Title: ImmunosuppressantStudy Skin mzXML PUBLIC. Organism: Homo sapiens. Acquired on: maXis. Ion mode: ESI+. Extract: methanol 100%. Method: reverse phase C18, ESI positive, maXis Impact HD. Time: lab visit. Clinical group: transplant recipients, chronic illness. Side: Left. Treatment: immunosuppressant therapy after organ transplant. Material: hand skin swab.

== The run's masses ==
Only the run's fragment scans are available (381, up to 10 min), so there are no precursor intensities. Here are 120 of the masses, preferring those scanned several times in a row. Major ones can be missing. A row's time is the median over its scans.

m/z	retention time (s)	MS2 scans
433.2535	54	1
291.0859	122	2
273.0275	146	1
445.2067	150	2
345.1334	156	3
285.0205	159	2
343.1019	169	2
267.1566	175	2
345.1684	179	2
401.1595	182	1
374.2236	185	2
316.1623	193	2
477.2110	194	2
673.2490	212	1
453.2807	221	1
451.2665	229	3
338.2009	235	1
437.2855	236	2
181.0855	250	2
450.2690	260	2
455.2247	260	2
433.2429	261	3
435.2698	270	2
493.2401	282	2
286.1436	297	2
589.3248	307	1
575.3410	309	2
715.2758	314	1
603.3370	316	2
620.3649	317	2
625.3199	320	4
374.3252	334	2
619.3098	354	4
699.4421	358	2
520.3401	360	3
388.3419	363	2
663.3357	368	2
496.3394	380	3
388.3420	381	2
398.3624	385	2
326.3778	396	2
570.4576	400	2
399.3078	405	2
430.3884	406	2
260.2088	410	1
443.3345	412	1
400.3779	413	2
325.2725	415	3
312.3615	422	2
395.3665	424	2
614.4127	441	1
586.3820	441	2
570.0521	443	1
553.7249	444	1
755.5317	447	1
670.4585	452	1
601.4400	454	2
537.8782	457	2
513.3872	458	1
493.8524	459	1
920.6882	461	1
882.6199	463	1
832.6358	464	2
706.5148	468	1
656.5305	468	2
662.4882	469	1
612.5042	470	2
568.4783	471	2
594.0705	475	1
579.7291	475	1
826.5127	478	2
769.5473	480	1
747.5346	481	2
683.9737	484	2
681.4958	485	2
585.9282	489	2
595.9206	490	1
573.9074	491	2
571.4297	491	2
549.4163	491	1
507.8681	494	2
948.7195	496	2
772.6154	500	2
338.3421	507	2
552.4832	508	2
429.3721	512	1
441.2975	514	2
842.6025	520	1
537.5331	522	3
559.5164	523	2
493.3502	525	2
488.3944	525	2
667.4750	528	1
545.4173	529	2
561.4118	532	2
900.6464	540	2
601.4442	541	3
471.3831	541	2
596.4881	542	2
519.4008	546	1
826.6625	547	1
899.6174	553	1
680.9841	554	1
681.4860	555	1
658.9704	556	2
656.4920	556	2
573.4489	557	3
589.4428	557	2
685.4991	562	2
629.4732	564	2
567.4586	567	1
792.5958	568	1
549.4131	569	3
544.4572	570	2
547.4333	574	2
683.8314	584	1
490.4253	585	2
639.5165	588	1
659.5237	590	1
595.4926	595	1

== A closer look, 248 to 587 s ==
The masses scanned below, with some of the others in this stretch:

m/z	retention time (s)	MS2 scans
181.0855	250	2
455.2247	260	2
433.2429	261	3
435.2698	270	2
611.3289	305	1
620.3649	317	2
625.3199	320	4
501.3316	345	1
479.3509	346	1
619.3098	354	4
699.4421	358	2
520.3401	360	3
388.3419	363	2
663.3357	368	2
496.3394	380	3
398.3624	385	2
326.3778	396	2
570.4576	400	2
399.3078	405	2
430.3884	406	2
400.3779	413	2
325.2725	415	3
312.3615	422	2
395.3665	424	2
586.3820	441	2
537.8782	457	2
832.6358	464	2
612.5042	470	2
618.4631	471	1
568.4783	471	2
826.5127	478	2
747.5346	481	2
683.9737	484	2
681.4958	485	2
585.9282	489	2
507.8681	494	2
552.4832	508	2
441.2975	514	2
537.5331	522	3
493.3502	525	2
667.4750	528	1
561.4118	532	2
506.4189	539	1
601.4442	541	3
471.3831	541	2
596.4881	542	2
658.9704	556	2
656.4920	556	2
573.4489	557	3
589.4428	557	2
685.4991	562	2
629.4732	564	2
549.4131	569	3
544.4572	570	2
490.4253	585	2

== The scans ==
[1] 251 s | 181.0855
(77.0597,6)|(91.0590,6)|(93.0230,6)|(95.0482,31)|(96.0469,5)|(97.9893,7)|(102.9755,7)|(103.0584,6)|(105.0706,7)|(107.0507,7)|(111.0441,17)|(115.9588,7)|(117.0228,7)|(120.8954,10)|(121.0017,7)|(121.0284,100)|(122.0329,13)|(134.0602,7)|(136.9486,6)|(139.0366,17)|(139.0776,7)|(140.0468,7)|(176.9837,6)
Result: Best ion formula, uncertain: C10H13O3+. This spectrum alone may not be enough to confirm it.
Fragment ions:
  121.0284: C7H5O2+
  111.0441: C6H7O2+
  105.0706: C8H9+
  95.0482: C6H7O+
  77.0597: C3H9O2+

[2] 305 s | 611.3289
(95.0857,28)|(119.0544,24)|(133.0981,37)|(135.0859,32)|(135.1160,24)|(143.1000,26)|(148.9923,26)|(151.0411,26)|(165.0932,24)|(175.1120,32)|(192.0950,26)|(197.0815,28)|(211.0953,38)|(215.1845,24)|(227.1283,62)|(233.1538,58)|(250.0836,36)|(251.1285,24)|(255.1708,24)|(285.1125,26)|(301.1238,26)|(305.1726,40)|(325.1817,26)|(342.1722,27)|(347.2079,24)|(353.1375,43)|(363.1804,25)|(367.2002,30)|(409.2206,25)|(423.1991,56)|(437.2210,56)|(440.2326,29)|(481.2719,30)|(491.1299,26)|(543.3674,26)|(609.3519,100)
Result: Fragments with one fitting formula: 95.0857 C7H11+.

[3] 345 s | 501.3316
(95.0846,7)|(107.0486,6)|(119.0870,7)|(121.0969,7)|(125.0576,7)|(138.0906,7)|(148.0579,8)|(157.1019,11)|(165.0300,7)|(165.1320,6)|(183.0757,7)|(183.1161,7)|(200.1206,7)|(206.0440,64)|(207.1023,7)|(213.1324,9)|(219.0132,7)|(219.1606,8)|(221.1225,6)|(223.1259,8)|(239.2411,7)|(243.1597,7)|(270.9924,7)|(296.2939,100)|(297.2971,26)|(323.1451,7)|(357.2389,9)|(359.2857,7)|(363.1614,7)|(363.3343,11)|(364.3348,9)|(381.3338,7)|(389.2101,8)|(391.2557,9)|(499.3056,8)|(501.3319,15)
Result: Fragments with one fitting formula: 157.1019 C12H13+, 121.0969 C4H13N2O2+.

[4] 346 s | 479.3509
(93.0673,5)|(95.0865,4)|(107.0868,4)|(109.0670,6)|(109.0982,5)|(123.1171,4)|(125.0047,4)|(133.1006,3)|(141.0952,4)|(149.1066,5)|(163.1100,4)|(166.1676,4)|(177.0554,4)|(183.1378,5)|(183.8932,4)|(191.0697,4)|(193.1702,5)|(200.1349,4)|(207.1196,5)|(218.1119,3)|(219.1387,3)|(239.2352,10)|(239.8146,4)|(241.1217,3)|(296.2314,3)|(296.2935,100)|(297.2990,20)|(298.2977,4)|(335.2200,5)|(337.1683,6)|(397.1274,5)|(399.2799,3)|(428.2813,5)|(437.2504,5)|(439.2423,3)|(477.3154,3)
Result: Best ion formula, uncertain: C24H51N2O5S+.
Possible structures (probability):
  0.32 CCCCCCCCCCCCCCCC(=O)NCCC[N+](C)(C)CC(O)CS(=O)(=O)[O-] as [M+H]+
  0.03 CCCCCCCCCCCCCCCC(=O)NCCC[N+](C)(C)CCCOS(=O)(=O)O as [M]+
  0.65 other
Fragment ions:
  296.2935: C19H38NO+
  207.1196: C13H19S+
  193.1702: C12H21N2+
  191.0697: C11H11O3+
  183.1378: C11H19O2+
  177.0554: C10H9O3+
  149.1066: C9H13N2+
  125.0047: C6H5OS+
  123.1171: C9H15+

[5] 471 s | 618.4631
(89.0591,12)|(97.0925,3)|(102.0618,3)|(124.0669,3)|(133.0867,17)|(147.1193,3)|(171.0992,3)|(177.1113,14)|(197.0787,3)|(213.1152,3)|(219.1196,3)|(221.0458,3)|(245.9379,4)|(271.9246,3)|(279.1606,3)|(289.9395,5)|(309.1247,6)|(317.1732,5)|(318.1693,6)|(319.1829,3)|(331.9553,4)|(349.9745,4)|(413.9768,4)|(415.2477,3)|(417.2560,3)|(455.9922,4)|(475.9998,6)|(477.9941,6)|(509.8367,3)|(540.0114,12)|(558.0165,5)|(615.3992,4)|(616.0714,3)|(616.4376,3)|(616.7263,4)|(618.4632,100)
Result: Fragments with one fitting formula: 133.0867 C6H13O3+, 89.0591 C4H9O2+.

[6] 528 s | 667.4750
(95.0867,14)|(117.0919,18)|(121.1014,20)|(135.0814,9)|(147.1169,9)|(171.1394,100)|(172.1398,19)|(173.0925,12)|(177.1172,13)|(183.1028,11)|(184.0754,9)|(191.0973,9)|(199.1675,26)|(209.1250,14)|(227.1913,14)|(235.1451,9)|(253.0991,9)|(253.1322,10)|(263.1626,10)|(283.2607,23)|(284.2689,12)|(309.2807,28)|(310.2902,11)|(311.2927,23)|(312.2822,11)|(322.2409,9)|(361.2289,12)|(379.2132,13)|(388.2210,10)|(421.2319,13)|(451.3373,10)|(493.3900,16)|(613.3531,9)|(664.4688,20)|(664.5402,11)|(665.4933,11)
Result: Fragments with one fitting formula: 147.1169 C11H15+, 135.0814 C9H11O+, 121.1014 C9H13+, 117.0919 C6H13O2+.

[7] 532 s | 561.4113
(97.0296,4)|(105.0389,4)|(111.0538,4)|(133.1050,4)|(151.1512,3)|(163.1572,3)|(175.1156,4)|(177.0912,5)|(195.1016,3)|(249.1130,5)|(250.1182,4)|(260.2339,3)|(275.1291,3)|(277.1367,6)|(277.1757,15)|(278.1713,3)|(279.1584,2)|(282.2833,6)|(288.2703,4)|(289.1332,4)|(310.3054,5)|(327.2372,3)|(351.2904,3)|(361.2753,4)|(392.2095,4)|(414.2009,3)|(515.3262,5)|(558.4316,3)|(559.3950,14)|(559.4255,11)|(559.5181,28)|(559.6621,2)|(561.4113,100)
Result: Best ion formula, uncertain: C32H58NaO6+. Another ion of the same compound would help confirm this.

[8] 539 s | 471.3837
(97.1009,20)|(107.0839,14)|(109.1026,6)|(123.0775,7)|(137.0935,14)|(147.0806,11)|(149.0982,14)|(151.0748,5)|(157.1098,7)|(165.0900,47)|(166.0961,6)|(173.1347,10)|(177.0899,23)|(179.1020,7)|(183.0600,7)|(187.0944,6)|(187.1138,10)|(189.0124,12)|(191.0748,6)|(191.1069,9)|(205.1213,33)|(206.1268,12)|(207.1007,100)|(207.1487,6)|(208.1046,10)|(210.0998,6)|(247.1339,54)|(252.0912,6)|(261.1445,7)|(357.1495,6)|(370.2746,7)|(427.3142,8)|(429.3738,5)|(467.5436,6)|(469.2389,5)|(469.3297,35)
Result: Ion C31H51O3+, likely [M+H]+ of C31H50O3; structure open. Class: Prenol lipids.
Possible structures for C31H50O3 [M+H]+ (probability):
  0.21 C=C(C)CCCC(C)CCCC(C)CCCC1(C)CCc2c(C)c(OC(C)=O)c(C)c(C)c2O1
  0.06 CC(=O)Oc1c(C)c(C)c2c(c1C)CCC(C)(CCCC(C)CCCC(C)CCC=C(C)C)O2
  0.73 other
Fragment ions:
  429.3738: C29H49O2+
  247.1339: C15H19O3+
  207.1007: C12H15O3+
  205.1213: C13H17O2+
  191.1069: C12H15O2+
  177.0899: C11H13O2+
  165.0900: C10H13O2+
  151.0748: C9H11O2+
  147.0806: C10H11O+
  97.1009: C7H13+

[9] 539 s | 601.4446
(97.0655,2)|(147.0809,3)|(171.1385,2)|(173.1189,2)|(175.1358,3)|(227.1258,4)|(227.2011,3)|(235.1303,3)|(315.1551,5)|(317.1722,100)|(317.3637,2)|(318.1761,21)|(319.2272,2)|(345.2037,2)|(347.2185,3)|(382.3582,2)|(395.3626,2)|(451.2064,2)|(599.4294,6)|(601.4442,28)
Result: Best ion formula, uncertain: C37H61O6+. A better scan would help confirm this.

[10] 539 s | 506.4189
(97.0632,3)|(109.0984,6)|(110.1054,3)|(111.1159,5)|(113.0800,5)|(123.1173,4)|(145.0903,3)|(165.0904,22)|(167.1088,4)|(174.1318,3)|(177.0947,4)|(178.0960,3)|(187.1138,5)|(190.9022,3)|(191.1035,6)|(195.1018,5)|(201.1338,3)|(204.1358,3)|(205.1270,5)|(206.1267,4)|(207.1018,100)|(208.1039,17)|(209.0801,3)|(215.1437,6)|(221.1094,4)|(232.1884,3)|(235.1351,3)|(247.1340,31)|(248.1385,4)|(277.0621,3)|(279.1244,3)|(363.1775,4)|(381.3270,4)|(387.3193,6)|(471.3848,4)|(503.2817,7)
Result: Best ion formula, uncertain: C31H56NO4+.
Fragment ions:
  471.3848: C31H51O3+
  247.1340: C15H19O3+
  215.1437: C15H19O+
  207.1018: C12H15O3+
  195.1018: C11H15O3+
  165.0904: C10H13O2+
  111.1159: C8H15+

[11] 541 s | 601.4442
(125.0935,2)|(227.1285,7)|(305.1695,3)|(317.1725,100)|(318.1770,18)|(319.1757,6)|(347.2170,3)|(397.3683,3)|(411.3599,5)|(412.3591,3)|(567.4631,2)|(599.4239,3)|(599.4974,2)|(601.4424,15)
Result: Best ion formula, uncertain: C37H61O6+. A better scan would help confirm this.

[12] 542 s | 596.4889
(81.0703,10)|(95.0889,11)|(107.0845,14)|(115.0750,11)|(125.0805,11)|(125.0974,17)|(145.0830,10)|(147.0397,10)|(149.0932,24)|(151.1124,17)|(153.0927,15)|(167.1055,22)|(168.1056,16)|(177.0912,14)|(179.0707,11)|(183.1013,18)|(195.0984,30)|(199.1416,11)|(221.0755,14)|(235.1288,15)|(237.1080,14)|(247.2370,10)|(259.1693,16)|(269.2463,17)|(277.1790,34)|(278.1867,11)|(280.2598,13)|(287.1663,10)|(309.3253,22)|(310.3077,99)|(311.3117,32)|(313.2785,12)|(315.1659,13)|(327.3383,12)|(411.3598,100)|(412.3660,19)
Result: The ion is C35H66NO6+. A better scan would help confirm this.

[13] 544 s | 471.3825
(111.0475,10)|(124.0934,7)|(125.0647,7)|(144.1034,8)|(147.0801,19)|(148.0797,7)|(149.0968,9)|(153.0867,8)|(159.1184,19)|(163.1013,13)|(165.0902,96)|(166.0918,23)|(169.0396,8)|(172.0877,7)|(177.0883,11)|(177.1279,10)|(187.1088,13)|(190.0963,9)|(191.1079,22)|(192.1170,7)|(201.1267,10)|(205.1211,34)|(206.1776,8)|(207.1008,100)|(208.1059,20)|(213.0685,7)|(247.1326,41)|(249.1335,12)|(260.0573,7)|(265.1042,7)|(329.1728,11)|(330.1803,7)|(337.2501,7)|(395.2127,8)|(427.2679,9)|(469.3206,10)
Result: Ion C31H51O3+, likely [M+H]+ of C31H50O3; structure open.
Possible structures for C31H50O3 [M+H]+ (probability):
  0.19 C=C(C)CCCC(C)CCCC(C)CCCC1(C)CCc2c(C)c(OC(C)=O)c(C)c(C)c2O1
  0.06 CC(=O)Oc1c(C)c(C)c2c(c1C)CCC(C)(CCCC(C)CCCC(C)CCC=C(C)C)O2
  0.04 CCCCCCCCCCCCCC=CCC1(C)CCc2c(C)c(OC(C)=O)c(C)c(C)c2O1
  0.71 other
Fragment ions:
  247.1326: C15H19O3+
  207.1008: C12H15O3+
  205.1211: C13H17O2+
  201.1267: C14H17O+
  191.1079: C12H15O2+
  177.1279: C12H17O+
  165.0902: C10H13O2+
  149.0968: C10H13O+
  147.0801: C10H11O+

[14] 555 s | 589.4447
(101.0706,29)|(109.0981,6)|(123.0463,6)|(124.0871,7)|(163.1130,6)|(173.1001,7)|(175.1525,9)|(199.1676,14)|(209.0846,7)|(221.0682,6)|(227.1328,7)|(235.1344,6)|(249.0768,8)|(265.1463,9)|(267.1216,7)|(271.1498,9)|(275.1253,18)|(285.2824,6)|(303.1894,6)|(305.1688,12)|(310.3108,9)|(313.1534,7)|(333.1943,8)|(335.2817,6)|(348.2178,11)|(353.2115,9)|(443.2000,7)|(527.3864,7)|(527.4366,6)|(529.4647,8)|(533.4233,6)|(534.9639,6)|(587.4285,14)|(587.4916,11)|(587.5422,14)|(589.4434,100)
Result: Best ion formula, uncertain: C36H61O6+. A better scan would help confirm this.

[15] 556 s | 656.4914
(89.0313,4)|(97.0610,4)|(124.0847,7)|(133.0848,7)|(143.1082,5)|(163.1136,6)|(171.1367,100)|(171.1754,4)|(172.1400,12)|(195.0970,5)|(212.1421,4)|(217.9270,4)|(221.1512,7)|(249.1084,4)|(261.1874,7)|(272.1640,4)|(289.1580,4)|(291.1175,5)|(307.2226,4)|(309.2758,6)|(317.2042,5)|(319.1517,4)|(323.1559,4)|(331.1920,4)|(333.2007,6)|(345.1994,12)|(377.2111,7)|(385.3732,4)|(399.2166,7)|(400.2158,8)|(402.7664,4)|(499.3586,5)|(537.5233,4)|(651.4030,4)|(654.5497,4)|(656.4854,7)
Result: The ion is C33H70NO11+. A better scan would help confirm this.

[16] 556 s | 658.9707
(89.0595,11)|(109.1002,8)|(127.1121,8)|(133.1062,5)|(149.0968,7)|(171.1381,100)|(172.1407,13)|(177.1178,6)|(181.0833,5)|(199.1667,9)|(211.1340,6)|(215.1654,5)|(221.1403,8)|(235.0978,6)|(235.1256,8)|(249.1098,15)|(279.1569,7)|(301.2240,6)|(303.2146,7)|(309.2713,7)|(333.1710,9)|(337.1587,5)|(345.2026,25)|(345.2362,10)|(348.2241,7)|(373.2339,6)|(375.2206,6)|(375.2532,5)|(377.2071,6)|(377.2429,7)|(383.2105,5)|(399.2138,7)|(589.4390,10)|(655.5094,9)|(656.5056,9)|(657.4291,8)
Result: Fragments with one fitting formula: 149.0968 C10H13O+, 127.1121 C8H15O+, 89.0595 C4H9O2+.

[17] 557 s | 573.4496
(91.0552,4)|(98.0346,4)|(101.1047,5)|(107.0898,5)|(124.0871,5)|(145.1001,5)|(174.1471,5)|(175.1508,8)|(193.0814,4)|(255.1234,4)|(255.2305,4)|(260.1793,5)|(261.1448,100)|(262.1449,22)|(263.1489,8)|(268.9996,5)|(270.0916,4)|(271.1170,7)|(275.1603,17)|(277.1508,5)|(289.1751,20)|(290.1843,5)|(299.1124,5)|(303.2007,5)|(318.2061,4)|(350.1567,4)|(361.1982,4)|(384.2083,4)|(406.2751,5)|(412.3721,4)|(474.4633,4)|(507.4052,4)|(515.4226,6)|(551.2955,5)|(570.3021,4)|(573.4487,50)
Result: Best ion formula, uncertain: C36H61O5+. A better scan would help confirm this. Some main peaks are unassigned, so the spectrum may be mixed.

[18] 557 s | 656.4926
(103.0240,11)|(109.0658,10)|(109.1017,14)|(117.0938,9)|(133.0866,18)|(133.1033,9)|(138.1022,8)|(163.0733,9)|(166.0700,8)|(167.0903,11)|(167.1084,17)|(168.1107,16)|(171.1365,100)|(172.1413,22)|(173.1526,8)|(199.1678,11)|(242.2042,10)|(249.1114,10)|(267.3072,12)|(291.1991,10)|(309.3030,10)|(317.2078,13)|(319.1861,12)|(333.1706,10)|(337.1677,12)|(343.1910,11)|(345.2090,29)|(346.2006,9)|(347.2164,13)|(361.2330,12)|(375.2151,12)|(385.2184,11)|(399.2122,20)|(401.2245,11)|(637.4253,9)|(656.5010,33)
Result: The ion is C33H70NO11+. A better scan would help confirm this.

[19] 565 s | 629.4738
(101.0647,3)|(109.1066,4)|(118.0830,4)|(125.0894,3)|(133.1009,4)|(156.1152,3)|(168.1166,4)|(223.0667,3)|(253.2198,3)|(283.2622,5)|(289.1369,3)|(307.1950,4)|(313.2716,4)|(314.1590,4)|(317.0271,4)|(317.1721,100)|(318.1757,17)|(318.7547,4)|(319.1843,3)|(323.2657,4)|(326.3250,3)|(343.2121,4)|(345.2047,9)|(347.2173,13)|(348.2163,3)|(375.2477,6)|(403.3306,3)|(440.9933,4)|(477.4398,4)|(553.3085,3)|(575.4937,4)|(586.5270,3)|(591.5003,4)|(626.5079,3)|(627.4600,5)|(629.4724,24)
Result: [M+Na]+ of C37H66O6; a weak lead is CCCCCCCCCCCCCCC(O)C1CCC(C2CCC(C(O)CCCCCCCCC3=CC(C)OC3=O)O2)O1 or something close to it. Class: Fatty Acyls. Another ion of the same compound would help confirm this.
Fragment ions:
  629.4724: precursor
  347.2173: C19H32NaO4+
  343.2121: C18H31O6+
  317.1721: C17H26NaO4+
  283.2622: C18H35O2+

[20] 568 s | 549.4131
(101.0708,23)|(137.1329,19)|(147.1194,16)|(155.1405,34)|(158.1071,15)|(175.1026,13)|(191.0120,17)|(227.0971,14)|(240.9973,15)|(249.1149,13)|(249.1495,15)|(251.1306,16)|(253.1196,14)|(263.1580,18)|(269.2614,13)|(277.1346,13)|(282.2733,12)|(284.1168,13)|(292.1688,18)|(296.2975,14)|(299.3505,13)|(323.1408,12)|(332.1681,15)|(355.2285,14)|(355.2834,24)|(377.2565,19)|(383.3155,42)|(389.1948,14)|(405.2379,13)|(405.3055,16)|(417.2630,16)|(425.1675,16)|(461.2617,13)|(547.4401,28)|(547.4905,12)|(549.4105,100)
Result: The ion is C31H58NaO6+. A better scan would help confirm this. Some main peaks are unassigned, so the spectrum may be mixed.

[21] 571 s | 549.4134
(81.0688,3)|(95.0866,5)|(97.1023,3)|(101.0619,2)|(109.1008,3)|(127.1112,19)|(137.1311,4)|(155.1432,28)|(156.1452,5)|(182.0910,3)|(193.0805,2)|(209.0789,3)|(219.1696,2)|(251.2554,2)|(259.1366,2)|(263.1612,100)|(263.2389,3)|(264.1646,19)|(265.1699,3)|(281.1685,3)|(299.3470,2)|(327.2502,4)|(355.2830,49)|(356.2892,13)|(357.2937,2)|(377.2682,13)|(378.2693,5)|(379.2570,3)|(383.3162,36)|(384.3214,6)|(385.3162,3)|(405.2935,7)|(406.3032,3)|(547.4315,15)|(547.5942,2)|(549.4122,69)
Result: Best ion formula, uncertain: C31H58NaO6+.
Fragment ions:
  549.4122: precursor
  383.3162: C23H43O4+
  377.2682: C21H38NaO4+
  327.2502: C17H36NaO4+
  263.1612: C14H24NaO3+
  155.1432: C10H19O+
  127.1112: C8H15O+
  95.0866: C7H11+

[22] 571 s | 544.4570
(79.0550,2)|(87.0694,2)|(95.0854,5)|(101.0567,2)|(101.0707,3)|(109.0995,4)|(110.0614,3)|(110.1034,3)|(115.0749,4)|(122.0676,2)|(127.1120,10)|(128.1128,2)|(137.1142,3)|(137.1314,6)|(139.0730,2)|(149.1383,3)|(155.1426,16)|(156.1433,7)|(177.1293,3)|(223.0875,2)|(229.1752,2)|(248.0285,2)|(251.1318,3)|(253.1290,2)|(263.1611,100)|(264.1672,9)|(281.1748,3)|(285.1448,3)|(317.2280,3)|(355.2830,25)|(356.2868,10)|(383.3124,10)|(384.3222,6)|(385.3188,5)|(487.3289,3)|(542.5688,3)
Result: Best ion formula, uncertain: C31H62NO6+. A better scan would help confirm this. Some main peaks are unassigned, so the spectrum may be mixed.

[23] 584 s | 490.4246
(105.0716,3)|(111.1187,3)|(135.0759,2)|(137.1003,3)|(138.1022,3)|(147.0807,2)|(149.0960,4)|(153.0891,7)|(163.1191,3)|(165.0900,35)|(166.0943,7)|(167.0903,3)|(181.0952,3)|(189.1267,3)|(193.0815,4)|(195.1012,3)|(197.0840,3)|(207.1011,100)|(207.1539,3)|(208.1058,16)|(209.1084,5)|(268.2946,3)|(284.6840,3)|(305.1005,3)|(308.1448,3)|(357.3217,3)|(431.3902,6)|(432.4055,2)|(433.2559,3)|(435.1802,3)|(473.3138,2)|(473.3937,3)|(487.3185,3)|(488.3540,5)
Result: alpha-TOCHOPHERYL ACETATE, CC(=O)Oc1c(C)c(C)c2c(c1C)CCC(C)(CCCC(C)CCCC(C)CCCC(C)C)O2 or a close isomer (C31H52O3, [M+NH4]+). Class: Prenol lipids. A better scan would help confirm this.
Possible structures for C31H52O3 [M+NH4]+ (probability):
  0.25 alpha-TOCHOPHERYL ACETATE, CC(=O)Oc1c(C)c(C)c2c(c1C)CCC(C)(CCCC(C)CCCC(C)CCCC(C)C)O2
  0.10 CC(=O)Oc1c(C)c(C)c2c(c1C)CCC(C)(CCCCC(C)CCCC(C)CCC(C)C)O2
  0.10 CCCCCCCCCCCCCCCCC1(C)CCc2c(C)c(OC(C)=O)c(C)c(C)c2O1
  0.06 CCC(CCCC(C)CCCC(C)C)CCC1(C)CCc2c(C)c(OC(C)=O)c(C)c(C)c2O1
  0.05 CCC(C)CCCC(C)CCCC(C)CCC1(C)CCc2c(C)c(OC(C)=O)c(C)c(C)c2O1
  0.44 other
Fragment ions:
  431.3902: C29H51O2+
  207.1011: C12H15O3+
  165.0900: C10H13O2+
  149.0960: C10H13O+

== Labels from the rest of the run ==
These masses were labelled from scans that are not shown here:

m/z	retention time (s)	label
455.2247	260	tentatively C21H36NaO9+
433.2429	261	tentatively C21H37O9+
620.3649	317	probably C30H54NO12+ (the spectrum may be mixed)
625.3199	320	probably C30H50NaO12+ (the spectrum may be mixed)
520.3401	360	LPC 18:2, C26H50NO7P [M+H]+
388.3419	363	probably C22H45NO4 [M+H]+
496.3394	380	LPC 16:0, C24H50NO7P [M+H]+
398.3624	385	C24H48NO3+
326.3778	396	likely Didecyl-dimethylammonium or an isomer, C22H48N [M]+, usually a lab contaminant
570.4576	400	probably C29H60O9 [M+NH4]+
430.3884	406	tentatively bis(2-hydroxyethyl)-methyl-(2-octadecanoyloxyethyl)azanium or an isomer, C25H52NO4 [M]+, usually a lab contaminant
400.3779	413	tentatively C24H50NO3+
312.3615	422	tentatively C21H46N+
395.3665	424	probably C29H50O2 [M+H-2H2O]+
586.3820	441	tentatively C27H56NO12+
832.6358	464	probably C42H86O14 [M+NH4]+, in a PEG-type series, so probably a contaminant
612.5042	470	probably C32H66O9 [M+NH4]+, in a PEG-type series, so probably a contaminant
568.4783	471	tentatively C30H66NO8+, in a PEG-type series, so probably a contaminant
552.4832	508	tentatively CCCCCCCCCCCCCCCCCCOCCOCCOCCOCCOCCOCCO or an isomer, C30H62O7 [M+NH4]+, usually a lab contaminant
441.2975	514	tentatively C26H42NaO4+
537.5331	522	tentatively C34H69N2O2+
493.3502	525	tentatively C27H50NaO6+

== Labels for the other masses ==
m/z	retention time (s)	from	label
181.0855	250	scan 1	tentatively C10H13O3+
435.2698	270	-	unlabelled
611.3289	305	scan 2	unlabelled
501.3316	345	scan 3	unlabelled
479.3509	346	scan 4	tentatively C24H51N2O5S+
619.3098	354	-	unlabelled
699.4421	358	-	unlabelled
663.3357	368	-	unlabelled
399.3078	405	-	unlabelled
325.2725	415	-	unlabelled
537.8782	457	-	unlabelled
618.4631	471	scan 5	unlabelled
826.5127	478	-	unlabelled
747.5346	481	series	likely an ethoxylated polymer, in a series with steps of C2H4O
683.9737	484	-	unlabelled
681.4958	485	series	likely an ethoxylated polymer, in a series with steps of C2H4O
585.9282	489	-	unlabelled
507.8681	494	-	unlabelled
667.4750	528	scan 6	unlabelled
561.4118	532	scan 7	tentatively C32H58NaO6+
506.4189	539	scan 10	tentatively C31H56NO4+
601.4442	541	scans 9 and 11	tentatively C37H61O6+
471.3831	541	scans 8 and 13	probably C31H50O3 [M+H]+
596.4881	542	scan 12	probably C35H66NO6+
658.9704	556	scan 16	unlabelled
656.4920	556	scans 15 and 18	probably C33H70NO11+
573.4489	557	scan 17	tentatively C36H61O5+ (the spectrum may be mixed)
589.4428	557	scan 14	tentatively C36H61O6+
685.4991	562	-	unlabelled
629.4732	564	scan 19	tentatively CCCCCCCCCCCCCCC(O)C1CCC(C2CCC(C(O)CCCCCCCCC3=CC(C)OC3=O)O2)O1 or an isomer, C37H66O6 [M+Na]+
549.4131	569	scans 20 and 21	probably C31H58NaO6+ (the spectrum may be mixed)
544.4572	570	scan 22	tentatively C31H62NO6+ (the spectrum may be mixed)
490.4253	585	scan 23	likely alpha-TOCHOPHERYL ACETATE or an isomer, C31H52O3 [M+NH4]+